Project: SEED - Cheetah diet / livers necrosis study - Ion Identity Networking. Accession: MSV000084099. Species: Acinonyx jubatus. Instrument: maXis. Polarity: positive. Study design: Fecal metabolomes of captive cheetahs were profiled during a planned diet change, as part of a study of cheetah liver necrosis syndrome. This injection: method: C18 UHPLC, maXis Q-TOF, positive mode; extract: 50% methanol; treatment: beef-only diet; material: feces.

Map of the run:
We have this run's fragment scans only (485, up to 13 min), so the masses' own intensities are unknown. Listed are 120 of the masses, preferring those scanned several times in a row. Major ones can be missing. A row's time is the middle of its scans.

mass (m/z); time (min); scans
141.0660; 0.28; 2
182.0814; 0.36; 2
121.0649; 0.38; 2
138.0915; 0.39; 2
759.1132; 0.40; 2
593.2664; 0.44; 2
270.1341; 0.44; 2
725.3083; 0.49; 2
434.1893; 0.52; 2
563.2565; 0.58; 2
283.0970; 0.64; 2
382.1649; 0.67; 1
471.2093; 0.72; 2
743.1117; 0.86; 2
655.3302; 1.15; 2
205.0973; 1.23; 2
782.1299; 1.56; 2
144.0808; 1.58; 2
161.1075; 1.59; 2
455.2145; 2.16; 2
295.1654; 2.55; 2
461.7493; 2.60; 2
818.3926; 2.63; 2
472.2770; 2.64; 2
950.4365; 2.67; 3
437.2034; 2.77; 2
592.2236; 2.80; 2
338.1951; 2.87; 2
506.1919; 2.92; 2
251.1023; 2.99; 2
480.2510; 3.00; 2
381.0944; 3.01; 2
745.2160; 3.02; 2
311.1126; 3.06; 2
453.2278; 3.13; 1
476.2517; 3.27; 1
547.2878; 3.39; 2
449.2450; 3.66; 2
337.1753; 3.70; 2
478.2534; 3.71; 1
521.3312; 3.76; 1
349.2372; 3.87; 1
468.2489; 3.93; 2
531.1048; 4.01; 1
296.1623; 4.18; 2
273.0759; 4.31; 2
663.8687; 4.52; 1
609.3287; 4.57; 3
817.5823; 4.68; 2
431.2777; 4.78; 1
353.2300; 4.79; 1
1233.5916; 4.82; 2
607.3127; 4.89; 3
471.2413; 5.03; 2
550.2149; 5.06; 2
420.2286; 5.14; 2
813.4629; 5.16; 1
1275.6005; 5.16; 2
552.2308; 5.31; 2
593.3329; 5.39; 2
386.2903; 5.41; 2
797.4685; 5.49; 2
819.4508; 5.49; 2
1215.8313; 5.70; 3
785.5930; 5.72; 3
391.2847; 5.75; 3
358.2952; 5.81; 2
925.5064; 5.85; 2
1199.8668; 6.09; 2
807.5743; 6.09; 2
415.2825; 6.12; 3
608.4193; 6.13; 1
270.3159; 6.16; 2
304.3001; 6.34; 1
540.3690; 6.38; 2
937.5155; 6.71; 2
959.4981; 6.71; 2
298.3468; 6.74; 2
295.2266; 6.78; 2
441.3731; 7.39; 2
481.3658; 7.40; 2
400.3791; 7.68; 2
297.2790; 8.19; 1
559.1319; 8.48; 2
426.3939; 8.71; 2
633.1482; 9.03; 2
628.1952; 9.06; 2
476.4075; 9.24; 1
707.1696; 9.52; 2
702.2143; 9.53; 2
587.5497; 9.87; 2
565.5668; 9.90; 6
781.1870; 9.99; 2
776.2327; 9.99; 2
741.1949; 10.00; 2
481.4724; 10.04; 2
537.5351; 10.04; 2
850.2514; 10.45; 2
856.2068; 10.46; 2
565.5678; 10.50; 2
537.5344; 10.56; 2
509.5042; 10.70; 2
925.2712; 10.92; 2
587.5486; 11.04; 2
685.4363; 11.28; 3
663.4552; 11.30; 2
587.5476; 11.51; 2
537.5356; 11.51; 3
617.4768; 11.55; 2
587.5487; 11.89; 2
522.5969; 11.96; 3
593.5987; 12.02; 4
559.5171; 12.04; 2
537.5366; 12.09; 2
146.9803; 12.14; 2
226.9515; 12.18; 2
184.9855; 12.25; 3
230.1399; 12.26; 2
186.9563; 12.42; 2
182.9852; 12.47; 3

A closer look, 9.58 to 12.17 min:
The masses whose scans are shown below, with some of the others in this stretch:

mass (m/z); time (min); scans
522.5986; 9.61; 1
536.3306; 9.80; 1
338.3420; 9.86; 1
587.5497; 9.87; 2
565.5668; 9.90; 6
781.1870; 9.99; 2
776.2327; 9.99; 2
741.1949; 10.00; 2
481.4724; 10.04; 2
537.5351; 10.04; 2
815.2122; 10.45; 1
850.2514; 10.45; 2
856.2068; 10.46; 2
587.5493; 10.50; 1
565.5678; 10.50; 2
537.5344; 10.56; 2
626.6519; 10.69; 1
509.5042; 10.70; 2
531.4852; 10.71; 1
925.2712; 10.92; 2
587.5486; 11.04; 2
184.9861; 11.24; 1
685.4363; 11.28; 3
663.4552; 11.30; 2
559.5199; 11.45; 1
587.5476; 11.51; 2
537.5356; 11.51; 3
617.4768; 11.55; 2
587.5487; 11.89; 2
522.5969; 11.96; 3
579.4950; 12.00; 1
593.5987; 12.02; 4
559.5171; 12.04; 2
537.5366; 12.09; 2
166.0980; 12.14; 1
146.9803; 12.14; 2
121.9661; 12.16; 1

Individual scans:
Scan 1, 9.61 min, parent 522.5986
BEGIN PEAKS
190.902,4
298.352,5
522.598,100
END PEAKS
Best ion formula, uncertain: C36H76N+. This scan alone may not settle the call.

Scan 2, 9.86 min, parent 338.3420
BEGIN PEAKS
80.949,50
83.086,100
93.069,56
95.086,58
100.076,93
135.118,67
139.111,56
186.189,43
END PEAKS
Best ion formula, uncertain: C22H44NO+.
Ranked candidates for C22H43NO [M+H]+:
  0.15 4-[(Z)-octadec-9-enyl]morpholine, CCCCCCCCC=CCCCCCCCCN1CCOCC1
  0.85 not listed
Annotated peaks:
  83.086: C6H11+
  93.069: C7H9+
  95.086: C7H11+
  100.076: C5H10NO+
  135.118: C10H15+
  139.111: C9H15O+

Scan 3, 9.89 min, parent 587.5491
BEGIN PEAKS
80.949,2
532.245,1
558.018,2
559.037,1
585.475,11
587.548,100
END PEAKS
The ion is C36H72N2NaO2+. Another ion of the same compound would help confirm this.

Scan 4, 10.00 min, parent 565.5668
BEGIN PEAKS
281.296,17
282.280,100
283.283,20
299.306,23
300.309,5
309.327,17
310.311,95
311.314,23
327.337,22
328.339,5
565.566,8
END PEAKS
[M+H]+ of C36H72N2O2; probably N-[2-(hexadecanoylamino)ethyl]octadecanamide, CCCCCCCCCCCCCCCCCC(=O)NCCNC(=O)CCCCCCCCCCCCCCC or a near isomer. Class: Fatty Acyls.
Annotated peaks:
  281.296: C18H37N2+
  282.280: C18H36NO+
  299.306: C18H39N2O+
  309.327: C20H41N2+
  310.311: C20H40NO+
  327.337: C20H43N2O+
  565.566: precursor

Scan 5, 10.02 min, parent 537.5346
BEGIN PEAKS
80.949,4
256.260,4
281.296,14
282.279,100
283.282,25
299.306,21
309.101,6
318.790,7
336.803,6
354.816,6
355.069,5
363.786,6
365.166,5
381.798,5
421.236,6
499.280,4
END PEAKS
Tentatively N-[2-(hexadecanoylamino)ethyl]hexadecanamide, CCCCCCCCCCCCCCCC(=O)NCCNC(=O)CCCCCCCCCCCCCCC or a related isomer (C34H68N2O2, [M+H]+). Class: Fatty Acyls.
Annotated peaks:
  282.279: C18H36NO+
  299.306: C18H39N2O+

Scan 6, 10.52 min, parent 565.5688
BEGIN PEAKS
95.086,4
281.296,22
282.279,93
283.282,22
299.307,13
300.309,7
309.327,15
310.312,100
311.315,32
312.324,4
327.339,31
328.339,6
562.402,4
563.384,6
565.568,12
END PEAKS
Best ion formula, uncertain: C36H73N2O2+. The call may need more than this one scan.
Ranked candidates for C36H72N2O2 [M+H]+:
  0.10 N-[2-(hexadecanoylamino)ethyl]octadecanamide, CCCCCCCCCCCCCCCCCC(=O)NCCNC(=O)CCCCCCCCCCCCCCC
  0.04 CCCCCCCCCCCCCCCC(=O)NCCN(CC)C(=O)CCCCCCCCCCCCCCC (in silico)
  0.86 not listed
Annotated peaks:
  95.086: C7H11+
  281.296: C18H37N2+
  282.279: C18H36NO+
  309.327: C20H41N2+
  310.312: C20H40NO+
  565.568: precursor

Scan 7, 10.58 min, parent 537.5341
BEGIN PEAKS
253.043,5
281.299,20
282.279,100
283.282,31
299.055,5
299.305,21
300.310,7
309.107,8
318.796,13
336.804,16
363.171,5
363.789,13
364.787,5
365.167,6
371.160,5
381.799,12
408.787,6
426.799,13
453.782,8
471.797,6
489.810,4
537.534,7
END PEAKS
Tentatively N-[2-(hexadecanoylamino)ethyl]hexadecanamide, CCCCCCCCCCCCCCCC(=O)NCCNC(=O)CCCCCCCCCCCCCCC or a related isomer (C34H68N2O2, [M+H]+). Class: Fatty Acyls.
Annotated peaks:
  282.279: C18H36NO+
  299.305: C18H39N2O+
  537.534: precursor

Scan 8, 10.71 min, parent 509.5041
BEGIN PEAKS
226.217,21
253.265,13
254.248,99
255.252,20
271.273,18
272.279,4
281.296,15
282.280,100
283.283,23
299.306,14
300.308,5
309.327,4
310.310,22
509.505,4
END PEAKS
Tentatively N-[2-(tetradecanoylamino)ethyl]hexadecanamide, CCCCCCCCCCCCCCCC(=O)NCCNC(=O)CCCCCCCCCCCCC or a related isomer (C32H64N2O2, [M+H]+). Class: Fatty Acyls.
Annotated peaks:
  226.217: C14H28NO+
  253.265: C16H33N2+
  254.248: C16H32NO+
  281.296: C18H37N2+
  282.280: C18H36NO+
  299.306: C18H39N2O+
  309.327: C20H41N2+
  310.310: C20H40NO+
  509.505: precursor

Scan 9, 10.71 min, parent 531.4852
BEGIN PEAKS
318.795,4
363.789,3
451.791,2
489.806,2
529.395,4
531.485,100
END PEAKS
Appears at about the same time as scan 8, and the two masses fit one molecule, C32H64N2O2, as [M+H]+ there and [M+Na]+ here. That would make the ion C32H64N2NaO2+.

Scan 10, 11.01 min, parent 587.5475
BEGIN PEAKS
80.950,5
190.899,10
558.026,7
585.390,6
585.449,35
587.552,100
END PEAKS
The ion is C36H72N2NaO2+. Another ion of the same compound would help confirm this.

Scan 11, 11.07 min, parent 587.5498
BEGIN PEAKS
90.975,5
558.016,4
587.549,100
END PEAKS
Likely inorganic or metal-containing ion. This scan alone may not settle the call.

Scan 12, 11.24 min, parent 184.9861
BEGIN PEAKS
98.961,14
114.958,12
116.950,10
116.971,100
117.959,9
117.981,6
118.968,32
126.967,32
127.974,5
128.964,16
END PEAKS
Likely inorganic or metal-containing ion.

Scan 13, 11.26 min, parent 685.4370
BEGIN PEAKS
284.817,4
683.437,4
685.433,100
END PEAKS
The ion is C42H63NaO4P+. Another ion of the same compound would help confirm this.

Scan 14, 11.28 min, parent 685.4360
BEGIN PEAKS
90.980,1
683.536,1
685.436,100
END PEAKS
The ion is C42H63NaO4P+. Another ion of the same compound would help confirm this.

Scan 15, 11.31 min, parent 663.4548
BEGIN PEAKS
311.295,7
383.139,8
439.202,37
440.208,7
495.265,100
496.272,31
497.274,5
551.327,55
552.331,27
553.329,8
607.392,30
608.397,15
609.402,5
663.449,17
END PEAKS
Tris(2,4-di-tert-butylphenyl)phosphate, C42H63O4P, [M+H]+, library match (level 2). SMILES CC(C)(C)c1ccc(OP(=O)(Oc2ccc(C(C)(C)C)cc2C(C)(C)C)Oc2ccc(C(C)(C)C)cc2C(C)(C)C)c(C(C)(C)C)c1. Class: Organic phosphoric acids and derivatives.
Annotated peaks:
  439.202: C26H32O4P+
  495.265: C30H40O4P+
  496.272: C30H41O4P+•
  607.392: C38H56O4P+ (loss of C4H8)
  663.449: precursor

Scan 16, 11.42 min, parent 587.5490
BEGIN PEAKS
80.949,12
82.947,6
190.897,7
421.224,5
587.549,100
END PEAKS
Likely inorganic or metal-containing ion. This scan alone may not settle the call.

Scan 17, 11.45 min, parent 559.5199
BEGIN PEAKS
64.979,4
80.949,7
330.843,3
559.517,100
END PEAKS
Likely inorganic or metal-containing ion. This scan alone may not settle the call.

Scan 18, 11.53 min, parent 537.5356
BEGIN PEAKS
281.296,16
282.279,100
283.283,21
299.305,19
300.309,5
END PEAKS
Tentatively N-[2-(hexadecanoylamino)ethyl]hexadecanamide, CCCCCCCCCCCCCCCC(=O)NCCNC(=O)CCCCCCCCCCCCCCC or a related isomer (C34H68N2O2, [M+H]+). Class: Fatty Acyls.
Annotated peaks:
  281.296: C18H37N2+
  282.279: C18H36NO+
  299.305: C18H39N2O+

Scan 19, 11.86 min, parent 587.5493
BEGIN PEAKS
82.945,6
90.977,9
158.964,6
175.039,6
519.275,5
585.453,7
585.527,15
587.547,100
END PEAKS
Likely inorganic or metal-containing ion.

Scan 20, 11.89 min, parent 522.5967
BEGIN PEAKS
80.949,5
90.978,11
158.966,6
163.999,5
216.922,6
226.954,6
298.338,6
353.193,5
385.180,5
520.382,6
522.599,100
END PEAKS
Best ion formula, uncertain: C36H76N+.

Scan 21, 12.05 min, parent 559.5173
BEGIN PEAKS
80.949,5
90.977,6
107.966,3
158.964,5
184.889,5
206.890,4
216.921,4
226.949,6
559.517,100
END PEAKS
Best ion formula, uncertain: C34H68N2NaO2+. Another ion of the same compound would help confirm this.

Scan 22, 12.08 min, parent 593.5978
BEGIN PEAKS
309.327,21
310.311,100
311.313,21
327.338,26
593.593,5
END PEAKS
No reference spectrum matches. Tentative formulas, best first: C38H77N2O2+, score 0.77. The first would be C38H76N2O2 as [M+H]+. Assuming C38H77N2O2+: peaks explained: 327.338 C20H43N2O+, 310.311 C20H40NO+, 309.327 C20H41N2+.

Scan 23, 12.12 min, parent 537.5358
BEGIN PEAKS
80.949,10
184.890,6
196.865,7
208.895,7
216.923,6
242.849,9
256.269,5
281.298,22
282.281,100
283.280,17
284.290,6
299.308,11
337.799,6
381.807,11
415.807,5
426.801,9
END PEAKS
The ion is C34H69N2O2+. This scan alone may not settle the call.

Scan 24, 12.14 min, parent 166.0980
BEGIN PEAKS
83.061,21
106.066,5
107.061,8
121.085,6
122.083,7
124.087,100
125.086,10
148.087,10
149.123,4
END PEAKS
Ion C8H12N3O+, likely [M+H]+ of C8H11N3O; structure open.
Annotated peaks:
  83.061: C4H7N2+ (loss of C4H5NO)
  106.066: C7H8N+ (loss of CH4N2O)
  124.087: C6H10N3+ (loss of C2H2O)
  148.087: C8H10N3+ (loss of H2O)

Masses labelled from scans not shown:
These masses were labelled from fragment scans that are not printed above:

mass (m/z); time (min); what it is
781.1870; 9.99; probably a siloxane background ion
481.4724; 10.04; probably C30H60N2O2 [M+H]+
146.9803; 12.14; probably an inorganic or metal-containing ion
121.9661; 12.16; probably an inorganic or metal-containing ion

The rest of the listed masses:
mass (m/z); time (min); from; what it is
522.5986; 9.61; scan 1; tentatively C36H76N+
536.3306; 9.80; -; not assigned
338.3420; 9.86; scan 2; tentatively C22H44NO+
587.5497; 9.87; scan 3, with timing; probably [M+Na]+ of the molecule that gives 565.5668 (likely N-[2-(hexadecanoylamino)ethyl]octadecanamide or an isomer), usually a lab contaminant
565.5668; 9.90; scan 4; likely N-[2-(hexadecanoylamino)ethyl]octadecanamide or an isomer, C36H72N2O2 [M+H]+, usually a lab contaminant
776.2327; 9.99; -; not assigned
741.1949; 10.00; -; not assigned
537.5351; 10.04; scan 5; tentatively N-[2-(hexadecanoylamino)ethyl]hexadecanamide or an isomer, C34H68N2O2 [M+H]+, usually a lab contaminant
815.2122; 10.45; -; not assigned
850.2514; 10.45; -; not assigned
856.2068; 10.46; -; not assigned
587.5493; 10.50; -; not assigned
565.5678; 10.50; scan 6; tentatively C36H73N2O2+
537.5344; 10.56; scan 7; tentatively N-[2-(hexadecanoylamino)ethyl]hexadecanamide or an isomer, C34H68N2O2 [M+H]+, usually a lab contaminant
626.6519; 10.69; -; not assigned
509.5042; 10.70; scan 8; tentatively N-[2-(tetradecanoylamino)ethyl]hexadecanamide or an isomer, C32H64N2O2 [M+H]+, usually a lab contaminant
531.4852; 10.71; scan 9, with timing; probably [M+Na]+ of the molecule that gives 509.5042 (C32H64N2O2), usually a lab contaminant
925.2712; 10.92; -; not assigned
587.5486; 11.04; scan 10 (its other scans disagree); probably C36H72N2NaO2+
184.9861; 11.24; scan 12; probably an inorganic or metal-containing ion
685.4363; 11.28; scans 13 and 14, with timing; probably [M+Na]+ of the molecule that gives 663.4552 (putatively Tris(2,4-di-tert-butylphenyl)phosphate), usually a lab contaminant
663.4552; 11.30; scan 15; putatively Tris(2,4-di-tert-butylphenyl)phosphate, C42H63O4P [M+H]+, usually a lab contaminant
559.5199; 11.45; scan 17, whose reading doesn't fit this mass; not assigned
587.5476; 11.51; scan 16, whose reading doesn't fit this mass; not assigned
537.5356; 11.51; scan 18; tentatively N-[2-(hexadecanoylamino)ethyl]hexadecanamide or an isomer, C34H68N2O2 [M+H]+, usually a lab contaminant
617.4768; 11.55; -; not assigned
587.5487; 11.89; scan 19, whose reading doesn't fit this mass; not assigned
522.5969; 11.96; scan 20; tentatively C36H76N+
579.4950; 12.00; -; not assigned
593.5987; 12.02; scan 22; not assigned
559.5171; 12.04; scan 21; tentatively C34H68N2NaO2+
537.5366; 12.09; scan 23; probably C34H69N2O2+
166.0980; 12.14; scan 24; probably C8H11N3O [M+H]+

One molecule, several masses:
- At 9.90 min, 2 masses probably come from one molecule, likely N-[2-(hexadecanoylamino)ethyl]octadecanamide or an isomer (C36H72N2O2), usually a lab contaminant: 565.5668 [M+H]+ and 587.5497 [M+Na]+.
- At 10.70 min, 2 masses probably come from one molecule, tentatively N-[2-(tetradecanoylamino)ethyl]hexadecanamide or an isomer (C32H64N2O2), usually a lab contaminant: 509.5042 [M+H]+ and 531.4852 [M+Na]+.
- At 11.30 min, 2 masses probably come from one molecule, putatively Tris(2,4-di-tert-butylphenyl)phosphate (C42H63O4P), usually a lab contaminant: 663.4552 [M+H]+ and 685.4363 [M+Na]+.